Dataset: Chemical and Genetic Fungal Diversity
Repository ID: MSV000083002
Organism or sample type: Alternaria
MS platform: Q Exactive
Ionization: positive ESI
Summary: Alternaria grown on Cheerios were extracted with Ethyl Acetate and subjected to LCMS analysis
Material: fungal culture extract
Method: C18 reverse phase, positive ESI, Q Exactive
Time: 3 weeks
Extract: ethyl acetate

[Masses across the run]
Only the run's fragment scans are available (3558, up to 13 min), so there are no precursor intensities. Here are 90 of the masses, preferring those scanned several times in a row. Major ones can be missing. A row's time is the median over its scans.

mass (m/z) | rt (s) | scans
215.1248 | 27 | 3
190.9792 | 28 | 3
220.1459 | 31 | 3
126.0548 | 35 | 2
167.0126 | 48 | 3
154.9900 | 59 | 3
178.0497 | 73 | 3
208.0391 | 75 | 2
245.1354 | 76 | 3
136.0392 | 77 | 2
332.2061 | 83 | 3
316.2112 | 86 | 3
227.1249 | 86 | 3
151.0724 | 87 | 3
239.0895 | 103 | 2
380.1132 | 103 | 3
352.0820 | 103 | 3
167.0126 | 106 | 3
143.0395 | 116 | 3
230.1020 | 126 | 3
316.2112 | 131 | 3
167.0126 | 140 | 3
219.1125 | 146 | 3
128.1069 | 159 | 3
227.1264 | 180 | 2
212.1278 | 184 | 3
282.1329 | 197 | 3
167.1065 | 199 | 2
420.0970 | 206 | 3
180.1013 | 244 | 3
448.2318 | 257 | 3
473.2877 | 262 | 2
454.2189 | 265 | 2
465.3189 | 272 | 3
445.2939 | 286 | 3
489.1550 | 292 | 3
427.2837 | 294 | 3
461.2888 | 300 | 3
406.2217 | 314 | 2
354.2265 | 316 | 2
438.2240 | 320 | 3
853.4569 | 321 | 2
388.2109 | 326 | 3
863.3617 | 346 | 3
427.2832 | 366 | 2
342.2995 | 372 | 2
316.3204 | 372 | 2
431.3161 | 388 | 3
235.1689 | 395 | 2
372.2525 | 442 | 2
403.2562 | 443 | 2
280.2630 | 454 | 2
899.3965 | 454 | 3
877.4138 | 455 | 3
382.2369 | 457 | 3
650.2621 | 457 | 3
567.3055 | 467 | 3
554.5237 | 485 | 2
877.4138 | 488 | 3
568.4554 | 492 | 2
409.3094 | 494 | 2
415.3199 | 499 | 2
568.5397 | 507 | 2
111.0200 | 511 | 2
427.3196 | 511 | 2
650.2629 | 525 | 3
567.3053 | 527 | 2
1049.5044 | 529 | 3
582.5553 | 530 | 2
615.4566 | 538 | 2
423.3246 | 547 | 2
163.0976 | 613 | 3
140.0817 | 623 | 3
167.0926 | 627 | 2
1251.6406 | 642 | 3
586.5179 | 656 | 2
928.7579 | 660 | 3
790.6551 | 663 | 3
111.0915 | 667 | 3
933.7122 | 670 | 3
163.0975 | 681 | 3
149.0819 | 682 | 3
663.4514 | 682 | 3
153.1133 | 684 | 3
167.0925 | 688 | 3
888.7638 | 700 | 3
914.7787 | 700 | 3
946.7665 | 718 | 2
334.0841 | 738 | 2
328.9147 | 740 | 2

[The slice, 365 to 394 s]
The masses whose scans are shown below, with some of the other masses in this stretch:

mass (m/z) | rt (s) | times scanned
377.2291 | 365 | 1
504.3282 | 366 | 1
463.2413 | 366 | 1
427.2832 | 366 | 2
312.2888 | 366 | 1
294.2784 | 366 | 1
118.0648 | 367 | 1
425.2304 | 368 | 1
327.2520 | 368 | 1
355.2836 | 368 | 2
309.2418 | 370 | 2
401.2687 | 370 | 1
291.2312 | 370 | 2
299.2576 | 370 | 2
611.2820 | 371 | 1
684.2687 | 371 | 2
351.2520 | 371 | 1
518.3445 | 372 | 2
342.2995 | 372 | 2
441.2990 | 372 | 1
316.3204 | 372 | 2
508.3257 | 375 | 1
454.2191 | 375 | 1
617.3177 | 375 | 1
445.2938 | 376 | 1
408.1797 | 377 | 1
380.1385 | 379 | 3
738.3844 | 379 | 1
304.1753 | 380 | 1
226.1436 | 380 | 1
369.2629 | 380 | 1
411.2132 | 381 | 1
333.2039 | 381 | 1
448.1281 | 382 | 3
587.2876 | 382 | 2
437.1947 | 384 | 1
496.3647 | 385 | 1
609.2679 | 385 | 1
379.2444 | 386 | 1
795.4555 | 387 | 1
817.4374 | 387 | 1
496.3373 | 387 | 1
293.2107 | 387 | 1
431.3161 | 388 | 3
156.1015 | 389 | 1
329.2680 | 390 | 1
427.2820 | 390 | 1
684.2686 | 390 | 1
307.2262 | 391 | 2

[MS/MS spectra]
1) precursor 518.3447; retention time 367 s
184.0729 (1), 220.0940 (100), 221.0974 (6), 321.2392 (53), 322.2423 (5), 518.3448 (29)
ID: Ion formula probably C28H49NNaO6+. Confidence 0.63.
Annotated peaks: m/z 220.0940 C10H15NNaO3+; m/z 321.2392 C18H34NaO3+ loss of C10H15NO3; m/z 518.3448 C28H49NNaO6+ precursor

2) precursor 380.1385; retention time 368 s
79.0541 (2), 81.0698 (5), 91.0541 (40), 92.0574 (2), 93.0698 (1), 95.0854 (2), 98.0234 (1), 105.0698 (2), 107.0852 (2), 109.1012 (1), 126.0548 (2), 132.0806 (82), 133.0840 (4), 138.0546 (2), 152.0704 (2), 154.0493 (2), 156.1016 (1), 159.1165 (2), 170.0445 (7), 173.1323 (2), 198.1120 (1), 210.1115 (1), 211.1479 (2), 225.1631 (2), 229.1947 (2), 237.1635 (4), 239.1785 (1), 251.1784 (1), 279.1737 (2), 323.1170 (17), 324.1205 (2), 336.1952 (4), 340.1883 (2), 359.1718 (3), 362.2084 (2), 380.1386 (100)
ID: Tentatively Benzomalvin B, CN1C(=O)c2ccccc2-n2c(nc3ccccc3c2=O)C1=Cc1ccccc1 (C24H17N3O2, [M+H]+). Confidence 0.69. Likely class: Pyrimidodiazepines.
Annotated peaks: m/z 81.0698 C6H9+; m/z 91.0541 C7H7+; m/z 132.0806 C9H10N+; m/z 323.1170 C22H15N2O+ loss of C2H3NO; m/z 380.1386 C24H18N3O2+ precursor
Possible structures for C24H17N3O2 [M+H]+ (probability): Benzomalvin B, CN1C(=O)c2ccccc2-n2c(nc3ccccc3c2=O)C1=Cc1ccccc1, p=69%; other, p=31%

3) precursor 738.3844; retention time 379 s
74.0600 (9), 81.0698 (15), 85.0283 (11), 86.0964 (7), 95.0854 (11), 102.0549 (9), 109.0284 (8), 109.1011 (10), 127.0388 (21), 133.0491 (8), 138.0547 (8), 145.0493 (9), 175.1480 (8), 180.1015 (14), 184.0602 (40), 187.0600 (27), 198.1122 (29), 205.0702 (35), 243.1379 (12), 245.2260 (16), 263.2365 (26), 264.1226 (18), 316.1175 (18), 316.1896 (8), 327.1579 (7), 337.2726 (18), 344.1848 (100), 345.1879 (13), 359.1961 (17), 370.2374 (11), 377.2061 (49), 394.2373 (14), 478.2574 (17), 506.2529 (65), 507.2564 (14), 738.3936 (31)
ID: Small ions: 145.0493 C6H9O4+, 138.0547 C7H8NO2+, 127.0388 C6H7O3+, 109.1011 C8H13+, 109.0284 C6H5O2+, 102.0549 C4H8NO2+, 95.0854 C7H11+, 86.0964 C5H12N+, 85.0283 C4H5O2+, 81.0698 C6H9+, 74.0600 C3H8NO+.

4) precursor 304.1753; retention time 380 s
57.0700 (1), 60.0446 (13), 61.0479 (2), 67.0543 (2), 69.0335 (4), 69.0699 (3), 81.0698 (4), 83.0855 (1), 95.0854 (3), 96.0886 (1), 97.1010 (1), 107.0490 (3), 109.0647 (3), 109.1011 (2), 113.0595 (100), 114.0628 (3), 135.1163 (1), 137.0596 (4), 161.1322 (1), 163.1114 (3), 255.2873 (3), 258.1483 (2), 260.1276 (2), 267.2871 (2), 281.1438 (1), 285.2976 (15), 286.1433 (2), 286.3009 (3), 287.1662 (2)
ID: Ion formula probably C14H26NO6+. Confidence 0.62. Likely class: Carboxylic acids and derivatives.
Annotated peaks: m/z 60.0446 C2H6NO+; m/z 113.0595 C6H9O2+ loss of C8H17NO4; m/z 137.0596 C8H9O2+

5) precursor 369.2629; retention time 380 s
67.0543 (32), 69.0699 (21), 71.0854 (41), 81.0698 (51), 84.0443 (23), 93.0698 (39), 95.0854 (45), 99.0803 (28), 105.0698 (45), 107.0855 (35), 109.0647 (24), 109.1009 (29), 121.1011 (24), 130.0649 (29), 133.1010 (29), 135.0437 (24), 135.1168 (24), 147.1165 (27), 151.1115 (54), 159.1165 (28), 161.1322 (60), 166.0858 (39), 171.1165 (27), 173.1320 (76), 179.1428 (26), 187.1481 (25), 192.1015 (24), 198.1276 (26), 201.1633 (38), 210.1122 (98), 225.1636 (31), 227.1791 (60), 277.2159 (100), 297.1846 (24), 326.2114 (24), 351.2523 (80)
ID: C21H37O5+; most likely C21H36O5 as [M+H]+. No structure assigned. Confidence 0.81.
Annotated peaks: m/z 67.0543 C5H7+; m/z 69.0699 C5H9+; m/z 71.0854 C5H11+; m/z 81.0698 C6H9+; m/z 93.0698 C7H9+; m/z 95.0854 C7H11+; m/z 99.0803 C6H11O+; m/z 105.0698 C8H9+; m/z 107.0855 C8H11+; m/z 109.0647 C7H9O+; m/z 109.1009 C8H13+; m/z 121.1011 C9H13+; m/z 133.1010 C10H13+; m/z 135.0437 C8H7O2+; m/z 135.1168 C10H15+; m/z 147.1165 C11H15+; m/z 151.1115 C10H15O+; m/z 159.1165 C12H15+; m/z 161.1322 C12H17+; m/z 171.1165 C13H15+; m/z 173.1320 C13H17+; m/z 179.1428 C12H19O+ loss of C9H18O4; m/z 187.1481 C14H19+; m/z 201.1633 C15H21+; m/z 277.2159 C18H29O2+ loss of C3H8O3; m/z 351.2523 C21H35O4+ loss of H2O

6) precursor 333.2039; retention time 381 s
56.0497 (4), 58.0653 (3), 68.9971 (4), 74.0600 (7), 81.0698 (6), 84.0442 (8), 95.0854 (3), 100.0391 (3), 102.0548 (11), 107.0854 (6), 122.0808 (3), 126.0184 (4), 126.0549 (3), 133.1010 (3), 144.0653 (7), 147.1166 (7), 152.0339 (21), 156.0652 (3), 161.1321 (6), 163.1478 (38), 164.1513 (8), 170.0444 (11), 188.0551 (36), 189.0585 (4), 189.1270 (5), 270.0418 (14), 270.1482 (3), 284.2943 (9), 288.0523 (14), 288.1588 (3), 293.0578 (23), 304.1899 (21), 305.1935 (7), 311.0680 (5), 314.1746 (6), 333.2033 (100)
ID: Ion formula probably C18H30NaO4+. This scan alone may not settle the call.

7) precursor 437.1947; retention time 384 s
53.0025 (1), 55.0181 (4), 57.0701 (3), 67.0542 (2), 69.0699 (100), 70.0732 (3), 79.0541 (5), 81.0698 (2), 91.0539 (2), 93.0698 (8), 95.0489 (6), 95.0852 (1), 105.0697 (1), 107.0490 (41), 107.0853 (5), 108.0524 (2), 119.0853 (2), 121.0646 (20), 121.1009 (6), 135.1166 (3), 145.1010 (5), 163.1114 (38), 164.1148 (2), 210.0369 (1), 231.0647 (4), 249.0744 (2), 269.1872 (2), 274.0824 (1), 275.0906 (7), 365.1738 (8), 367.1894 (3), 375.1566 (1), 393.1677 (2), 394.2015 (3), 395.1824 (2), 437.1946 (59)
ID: Ion formula probably C26H29O6+. Confidence 0.56.
Annotated peaks: m/z 55.0181 C3H3O+; m/z 69.0699 C5H9+; m/z 79.0541 C6H7+; m/z 93.0698 C7H9+; m/z 95.0489 C6H7O+; m/z 107.0490 C7H7O+; m/z 107.0853 C8H11+; m/z 121.0646 C8H9O+; m/z 121.1009 C9H13+; m/z 145.1010 C11H13+; m/z 163.1114 C11H15O+; m/z 275.0906 C15H15O5+ loss of C11H14O; m/z 365.1738 C23H25O4+ loss of C3H4O2; m/z 437.1946 C26H29O6+ precursor

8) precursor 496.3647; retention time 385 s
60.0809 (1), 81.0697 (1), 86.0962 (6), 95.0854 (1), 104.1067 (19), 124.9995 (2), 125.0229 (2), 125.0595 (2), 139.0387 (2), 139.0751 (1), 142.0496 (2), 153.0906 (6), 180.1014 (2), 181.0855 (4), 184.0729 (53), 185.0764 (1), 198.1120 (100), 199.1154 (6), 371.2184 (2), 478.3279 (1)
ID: Small ions: 104.1067 C5H14NO+, 86.0962 C5H12N+. Possible markers: 104.1067 (choline). Ranked ion formulas (unconfirmed): C25H54NO6S+ 0.10.

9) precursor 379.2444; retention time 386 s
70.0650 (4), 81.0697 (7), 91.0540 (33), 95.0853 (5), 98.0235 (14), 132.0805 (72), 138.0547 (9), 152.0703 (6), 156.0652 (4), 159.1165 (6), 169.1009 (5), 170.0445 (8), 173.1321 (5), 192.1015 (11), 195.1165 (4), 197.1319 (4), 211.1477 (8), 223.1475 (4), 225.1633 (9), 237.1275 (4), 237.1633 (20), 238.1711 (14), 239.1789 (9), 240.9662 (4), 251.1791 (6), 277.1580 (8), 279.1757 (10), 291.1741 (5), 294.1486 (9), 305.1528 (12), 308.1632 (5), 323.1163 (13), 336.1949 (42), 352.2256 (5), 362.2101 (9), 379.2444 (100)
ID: The ion is C20H36NaO5+. This scan alone may not settle the call.

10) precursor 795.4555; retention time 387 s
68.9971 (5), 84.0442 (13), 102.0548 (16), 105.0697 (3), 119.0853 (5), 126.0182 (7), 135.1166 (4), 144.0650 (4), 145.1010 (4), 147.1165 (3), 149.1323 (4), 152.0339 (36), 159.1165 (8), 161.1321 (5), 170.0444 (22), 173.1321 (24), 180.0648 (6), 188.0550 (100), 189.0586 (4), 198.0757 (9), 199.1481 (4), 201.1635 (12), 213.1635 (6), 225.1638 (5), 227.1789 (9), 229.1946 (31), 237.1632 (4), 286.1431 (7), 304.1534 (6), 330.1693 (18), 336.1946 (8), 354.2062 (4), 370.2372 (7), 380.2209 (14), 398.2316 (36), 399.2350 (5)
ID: Ion formula probably C48H63N2O8+. Confidence 0.77.
Annotated peaks: m/z 68.9971 C3HO2+; m/z 84.0442 C4H6NO+; m/z 102.0548 C4H8NO2+; m/z 119.0853 C9H11+; m/z 126.0182 C5H4NO3+; m/z 149.1323 C11H17+; m/z 152.0339 C7H6NO3+; m/z 159.1165 C12H15+; m/z 161.1321 C12H17+; m/z 170.0444 C7H8NO4+; m/z 173.1321 C13H17+; m/z 180.0648 C9H10NO3+; m/z 188.0550 C7H10NO5+; m/z 198.0757 C9H12NO4+; m/z 199.1481 C15H19+; m/z 201.1635 C15H21+; m/z 213.1635 C16H21+; m/z 225.1638 C17H21+; m/z 227.1789 C17H23+; m/z 229.1946 C17H25+; m/z 237.1632 C18H21+; m/z 286.1431 C17H20NO3+; m/z 304.1534 C17H22NO4+; m/z 330.1693 C19H24NO4+; m/z 336.1946 C22H26NO2+; m/z 354.2062 C22H28NO3+; m/z 370.2372 C23H32NO3+; m/z 380.2209 C24H30NO3+; m/z 398.2316 C24H32NO4+
Possible structures for C24H31NO4 [2M+H]+ (probability): Altercrasin E, CC=CC1C=C2C=CC3CC(C)CCC3C2(C)C(=O)C12C(=O)NC(C(C)O)C2=O, p=12%; CC=CC=CC1C=CC2CC(C)C=CC2C1(C)C(O)=C1C(=O)NC(C(C)O)C1=O (in silico), p=7%; other, p=81%

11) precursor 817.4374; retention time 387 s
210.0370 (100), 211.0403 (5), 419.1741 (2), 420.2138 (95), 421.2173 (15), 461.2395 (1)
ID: Ion formula probably C48H62N2NaO8+. This ion alone may not settle the call. Confidence 0.76.
Annotated peaks: m/z 210.0370 C7H9NNaO5+; m/z 420.2138 C24H31NNaO4+

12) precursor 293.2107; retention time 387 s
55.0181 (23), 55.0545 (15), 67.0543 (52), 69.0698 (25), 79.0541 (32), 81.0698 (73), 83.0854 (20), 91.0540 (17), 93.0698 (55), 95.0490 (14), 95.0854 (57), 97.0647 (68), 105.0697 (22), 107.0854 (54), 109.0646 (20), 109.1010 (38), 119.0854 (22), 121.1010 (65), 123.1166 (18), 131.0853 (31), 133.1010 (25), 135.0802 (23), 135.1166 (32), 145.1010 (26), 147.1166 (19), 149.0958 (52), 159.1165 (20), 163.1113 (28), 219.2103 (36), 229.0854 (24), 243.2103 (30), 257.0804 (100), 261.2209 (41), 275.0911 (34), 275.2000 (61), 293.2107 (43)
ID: The ion is C18H29O3+. Confidence 1.00.
Annotated peaks: m/z 55.0181 C3H3O+; m/z 55.0545 C4H7+; m/z 67.0543 C5H7+; m/z 69.0698 C5H9+; m/z 79.0541 C6H7+; m/z 81.0698 C6H9+; m/z 83.0854 C6H11+; m/z 91.0540 C7H7+; m/z 93.0698 C7H9+; m/z 95.0490 C6H7O+ loss of C12H22O2; m/z 95.0854 C7H11+ loss of C11H18O3; m/z 97.0647 C6H9O+ loss of C12H20O2; m/z 105.0697 C8H9+ loss of C10H20O3; m/z 107.0854 C8H11+ loss of C10H18O3; m/z 109.0646 C7H9O+ loss of C11H20O2; m/z 109.1010 C8H13+ loss of C10H16O3; m/z 119.0854 C9H11+ loss of C9H18O3; m/z 121.1010 C9H13+ loss of C9H16O3; m/z 123.1166 C9H15+ loss of C9H14O3; m/z 131.0853 C10H11+ loss of C8H18O3; m/z 133.1010 C10H13+ loss of C8H16O3; m/z 135.0802 C9H11O+ loss of C9H18O2; m/z 135.1166 C10H15+ loss of C8H14O3; m/z 145.1010 C11H13+ loss of C7H16O3; m/z 147.1166 C11H15+ loss of C7H14O3; m/z 149.0958 C10H13O+ loss of C8H16O2; m/z 159.1165 C12H15+ loss of C6H14O3; m/z 163.1113 C11H15O+ loss of C7H14O2; m/z 219.2103 C16H27+ loss of C2H2O3; m/z 275.2000 C18H27O2+ loss of H2O; m/z 293.2107 C18H29O3+ precursor

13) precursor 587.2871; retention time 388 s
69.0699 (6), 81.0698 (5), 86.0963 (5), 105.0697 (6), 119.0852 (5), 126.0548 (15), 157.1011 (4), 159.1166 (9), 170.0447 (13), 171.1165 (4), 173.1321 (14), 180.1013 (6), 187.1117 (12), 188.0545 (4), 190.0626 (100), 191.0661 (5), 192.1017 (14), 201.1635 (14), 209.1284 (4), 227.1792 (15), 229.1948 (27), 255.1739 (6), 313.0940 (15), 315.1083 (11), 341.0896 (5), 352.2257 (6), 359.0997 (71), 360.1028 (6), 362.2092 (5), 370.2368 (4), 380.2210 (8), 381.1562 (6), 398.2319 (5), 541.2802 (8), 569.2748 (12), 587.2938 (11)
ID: Small ions: 173.1321 C13H17+, 170.0447 C7H8NO4+, 159.1166 C12H15+, 126.0548 C6H8NO2+, 119.0852 C9H11+, 105.0697 C8H9+, 86.0963 C5H12N+, 69.0699 C5H9+. Ranked ion formulas (unconfirmed): C31H44N2O7P+ 0.26.

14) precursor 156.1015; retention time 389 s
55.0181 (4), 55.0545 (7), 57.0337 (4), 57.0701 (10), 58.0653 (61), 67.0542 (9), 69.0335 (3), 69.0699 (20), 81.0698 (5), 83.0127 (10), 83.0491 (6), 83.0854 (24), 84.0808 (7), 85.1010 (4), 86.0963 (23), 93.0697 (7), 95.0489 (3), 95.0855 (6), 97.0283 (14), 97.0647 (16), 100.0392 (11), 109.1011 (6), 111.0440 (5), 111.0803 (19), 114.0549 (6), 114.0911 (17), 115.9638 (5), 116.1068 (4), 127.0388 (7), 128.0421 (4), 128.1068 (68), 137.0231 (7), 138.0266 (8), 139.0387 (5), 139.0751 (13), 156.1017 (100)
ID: [M+H]+ of C8H13NO2; a weak lead is Bemegride, CCC1(C)CC(=O)NC(=O)C1 or something close to it. Confidence 0.55.
Annotated peaks: m/z 55.0181 C3H3O+ loss of C5H11NO; m/z 55.0545 C4H7+ loss of C4H7NO2; m/z 57.0337 C3H5O+ loss of C5H9NO; m/z 57.0701 C4H9+ loss of C4H5NO2; m/z 58.0653 C3H8N+ loss of C5H6O2; m/z 67.0542 C5H7+ loss of C3H7NO2; m/z 69.0335 C4H5O+ loss of C4H9NO; m/z 69.0699 C5H9+ loss of C3H5NO2; m/z 81.0698 C6H9+ loss of C2H5NO2; m/z 83.0127 C4H3O2+ loss of C4H11N; m/z 83.0491 C5H7O+ loss of C3H7NO; m/z 83.0854 C6H11+ loss of C2H3NO2; m/z 84.0808 C5H10N+ loss of C3H4O2; m/z 85.1010 C6H13+ loss of C2HNO2; m/z 86.0963 C5H12N+ loss of C3H2O2; m/z 93.0697 C7H9+ loss of CH5NO2; m/z 95.0489 C6H7O+ loss of C2H7NO; m/z 95.0855 C7H11+ loss of CH3NO2; m/z 97.0283 C5H5O2+ loss of C3H9N; m/z 97.0647 C6H9O+ loss of C2H5NO; m/z 100.0392 C4H6NO2+ loss of C4H8; m/z 111.0440 C6H7O2+ loss of C2H7N; m/z 111.0803 C7H11O+ loss of CH3NO; m/z 114.0549 C5H8NO2+ loss of C3H6; m/z 114.0911 C6H12NO+ loss of C2H2O; m/z 128.1068 C7H14NO+ loss of CO; m/z 139.0751 C8H11O2+ loss of NH3; m/z 156.1017 C8H14NO2+ precursor
Possible structures for C8H13NO2 [M+H]+ (probability): Bemegride, CCC1(C)CC(=O)NC(=O)C1, p=34%; 3,3-diethylpyrrolidine-2,5-dione, CCC1(CC)CC(=O)NC1=O, p=5%; other, p=61%

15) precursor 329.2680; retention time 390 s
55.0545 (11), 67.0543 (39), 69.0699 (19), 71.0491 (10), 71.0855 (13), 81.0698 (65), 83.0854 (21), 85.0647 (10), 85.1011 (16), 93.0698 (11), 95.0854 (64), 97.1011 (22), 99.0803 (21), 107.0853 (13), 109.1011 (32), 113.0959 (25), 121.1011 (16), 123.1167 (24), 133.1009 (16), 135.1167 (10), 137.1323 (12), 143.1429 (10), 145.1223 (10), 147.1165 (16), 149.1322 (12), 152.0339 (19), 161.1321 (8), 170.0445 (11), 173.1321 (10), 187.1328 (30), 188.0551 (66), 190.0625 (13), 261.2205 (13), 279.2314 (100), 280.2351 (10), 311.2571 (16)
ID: C19H37O4+; most likely C19H36O4 as [M+H]+. No structure assigned. Confidence 0.78.
Annotated peaks: m/z 55.0545 C4H7+; m/z 67.0543 C5H7+; m/z 69.0699 C5H9+; m/z 71.0491 C4H7O+; m/z 71.0855 C5H11+; m/z 81.0698 C6H9+; m/z 83.0854 C6H11+; m/z 85.0647 C5H9O+; m/z 85.1011 C6H13+; m/z 93.0698 C7H9+; m/z 95.0854 C7H11+; m/z 97.1011 C7H13+; m/z 99.0803 C6H11O+; m/z 107.0853 C8H11+; m/z 109.1011 C8H13+; m/z 113.0959 C7H13O+; m/z 121.1011 C9H13+; m/z 123.1167 C9H15+; m/z 133.1009 C10H13+; m/z 135.1167 C10H15+; m/z 137.1323 C10H17+ loss of C9H20O4; m/z 143.1429 C9H19O+ loss of C10H18O3; m/z 145.1223 C8H17O2+ loss of C11H20O2; m/z 147.1165 C11H15+; m/z 149.1322 C11H17+; m/z 161.1321 C12H17+; m/z 173.1321 C13H17+; m/z 187.1328 C10H19O3+ loss of C9H18O; m/z 261.2205 C18H29O+; m/z 279.2314 C18H31O2+; m/z 311.2571 C19H35O3+ loss of H2O

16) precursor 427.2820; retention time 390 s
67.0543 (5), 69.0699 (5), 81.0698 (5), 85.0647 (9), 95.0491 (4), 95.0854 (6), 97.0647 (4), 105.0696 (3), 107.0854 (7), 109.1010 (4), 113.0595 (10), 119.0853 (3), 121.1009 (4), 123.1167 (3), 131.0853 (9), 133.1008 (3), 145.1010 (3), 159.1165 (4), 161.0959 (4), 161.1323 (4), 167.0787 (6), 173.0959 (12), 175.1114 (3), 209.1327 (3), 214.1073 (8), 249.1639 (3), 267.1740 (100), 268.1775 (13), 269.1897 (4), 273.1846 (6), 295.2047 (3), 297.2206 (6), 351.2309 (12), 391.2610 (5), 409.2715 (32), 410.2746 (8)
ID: Mass differences fit H2O to 409.2715. Small ions: 131.0853 C10H11+, 113.0595 C6H9O2+, 107.0854 C8H11+, 95.0854 C7H11+, 85.0647 C5H9O+.

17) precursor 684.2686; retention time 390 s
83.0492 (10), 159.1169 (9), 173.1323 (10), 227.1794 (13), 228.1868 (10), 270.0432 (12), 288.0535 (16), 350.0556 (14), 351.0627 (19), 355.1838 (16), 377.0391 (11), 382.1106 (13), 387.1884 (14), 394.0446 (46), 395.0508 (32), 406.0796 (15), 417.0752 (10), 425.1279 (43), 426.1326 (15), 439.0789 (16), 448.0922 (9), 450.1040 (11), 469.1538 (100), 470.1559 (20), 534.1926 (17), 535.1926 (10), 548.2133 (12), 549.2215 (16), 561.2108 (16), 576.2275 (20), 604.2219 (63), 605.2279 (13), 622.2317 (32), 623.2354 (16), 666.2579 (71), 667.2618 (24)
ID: Mass differences fit H2O to 666.2579. Small ions: 173.1323 C13H17+, 159.1169 C12H15+, 83.0492 C5H7O+.

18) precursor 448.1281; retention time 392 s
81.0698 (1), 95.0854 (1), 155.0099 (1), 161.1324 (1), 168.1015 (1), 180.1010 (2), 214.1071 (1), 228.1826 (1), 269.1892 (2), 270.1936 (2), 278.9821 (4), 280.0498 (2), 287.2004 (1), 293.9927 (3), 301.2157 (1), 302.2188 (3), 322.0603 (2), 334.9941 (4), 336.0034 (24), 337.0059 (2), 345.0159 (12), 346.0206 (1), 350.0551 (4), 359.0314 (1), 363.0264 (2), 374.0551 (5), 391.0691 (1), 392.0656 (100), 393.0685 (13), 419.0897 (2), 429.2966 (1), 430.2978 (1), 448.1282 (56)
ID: Reads as metal adduct ion. Confidence 0.50.

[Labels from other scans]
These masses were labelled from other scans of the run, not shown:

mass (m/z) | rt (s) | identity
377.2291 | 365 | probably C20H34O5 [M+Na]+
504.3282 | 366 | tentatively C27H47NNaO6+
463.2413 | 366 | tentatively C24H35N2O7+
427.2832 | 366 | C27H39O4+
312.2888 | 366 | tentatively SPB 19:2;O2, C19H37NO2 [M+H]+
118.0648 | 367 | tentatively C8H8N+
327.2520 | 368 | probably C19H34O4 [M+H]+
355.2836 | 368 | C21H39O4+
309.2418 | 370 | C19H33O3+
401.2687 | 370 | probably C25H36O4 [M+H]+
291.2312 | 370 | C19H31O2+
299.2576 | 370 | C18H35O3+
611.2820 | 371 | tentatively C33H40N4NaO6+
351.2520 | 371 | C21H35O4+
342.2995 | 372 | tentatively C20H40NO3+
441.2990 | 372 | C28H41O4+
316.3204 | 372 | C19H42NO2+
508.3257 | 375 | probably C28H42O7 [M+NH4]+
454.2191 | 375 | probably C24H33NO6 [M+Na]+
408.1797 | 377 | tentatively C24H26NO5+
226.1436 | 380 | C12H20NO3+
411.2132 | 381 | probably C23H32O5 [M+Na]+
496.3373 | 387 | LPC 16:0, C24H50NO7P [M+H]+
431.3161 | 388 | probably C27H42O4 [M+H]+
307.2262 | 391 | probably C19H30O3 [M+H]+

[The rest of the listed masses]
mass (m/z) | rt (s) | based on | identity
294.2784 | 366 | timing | probably [M+H-H2O]+ of the molecule that gives 312.2888 (tentatively SPB 19:2;O2)
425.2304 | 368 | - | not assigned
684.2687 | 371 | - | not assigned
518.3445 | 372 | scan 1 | tentatively C28H49NNaO6+
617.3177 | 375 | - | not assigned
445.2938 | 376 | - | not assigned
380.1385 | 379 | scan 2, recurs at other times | tentatively Benzomalvin B, C24H17N3O2 [M+H]+ (perhaps background, or a peak's tail)
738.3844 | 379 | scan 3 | not assigned
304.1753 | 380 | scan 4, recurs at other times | tentatively C14H26NO6+ (perhaps background, or a peak's tail)
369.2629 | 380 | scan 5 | probably C21H36O5 [M+H]+
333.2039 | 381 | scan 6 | tentatively C18H30NaO4+
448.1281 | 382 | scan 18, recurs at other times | probably a metal adduct ion (perhaps background, or a peak's tail)
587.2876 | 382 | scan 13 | not assigned
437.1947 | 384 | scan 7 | tentatively C26H29O6+
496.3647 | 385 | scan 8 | not assigned
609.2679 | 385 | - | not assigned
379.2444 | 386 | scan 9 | probably C20H36NaO5+
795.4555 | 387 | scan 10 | tentatively C48H63N2O8+
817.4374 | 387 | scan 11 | tentatively C48H62N2NaO8+
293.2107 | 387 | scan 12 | C18H29O3+
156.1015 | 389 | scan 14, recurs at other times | tentatively Bemegride or an isomer, C8H13NO2 [M+H]+ (perhaps background, or a peak's tail)
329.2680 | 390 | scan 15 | probably C19H36O4 [M+H]+
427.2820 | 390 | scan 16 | not assigned
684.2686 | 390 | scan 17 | not assigned

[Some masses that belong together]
- At 366 s, 2 masses probably come from one molecule, tentatively SPB 19:2;O2 (C19H37NO2): 312.2888 [M+H]+ and 294.2784 [M+H-H2O]+.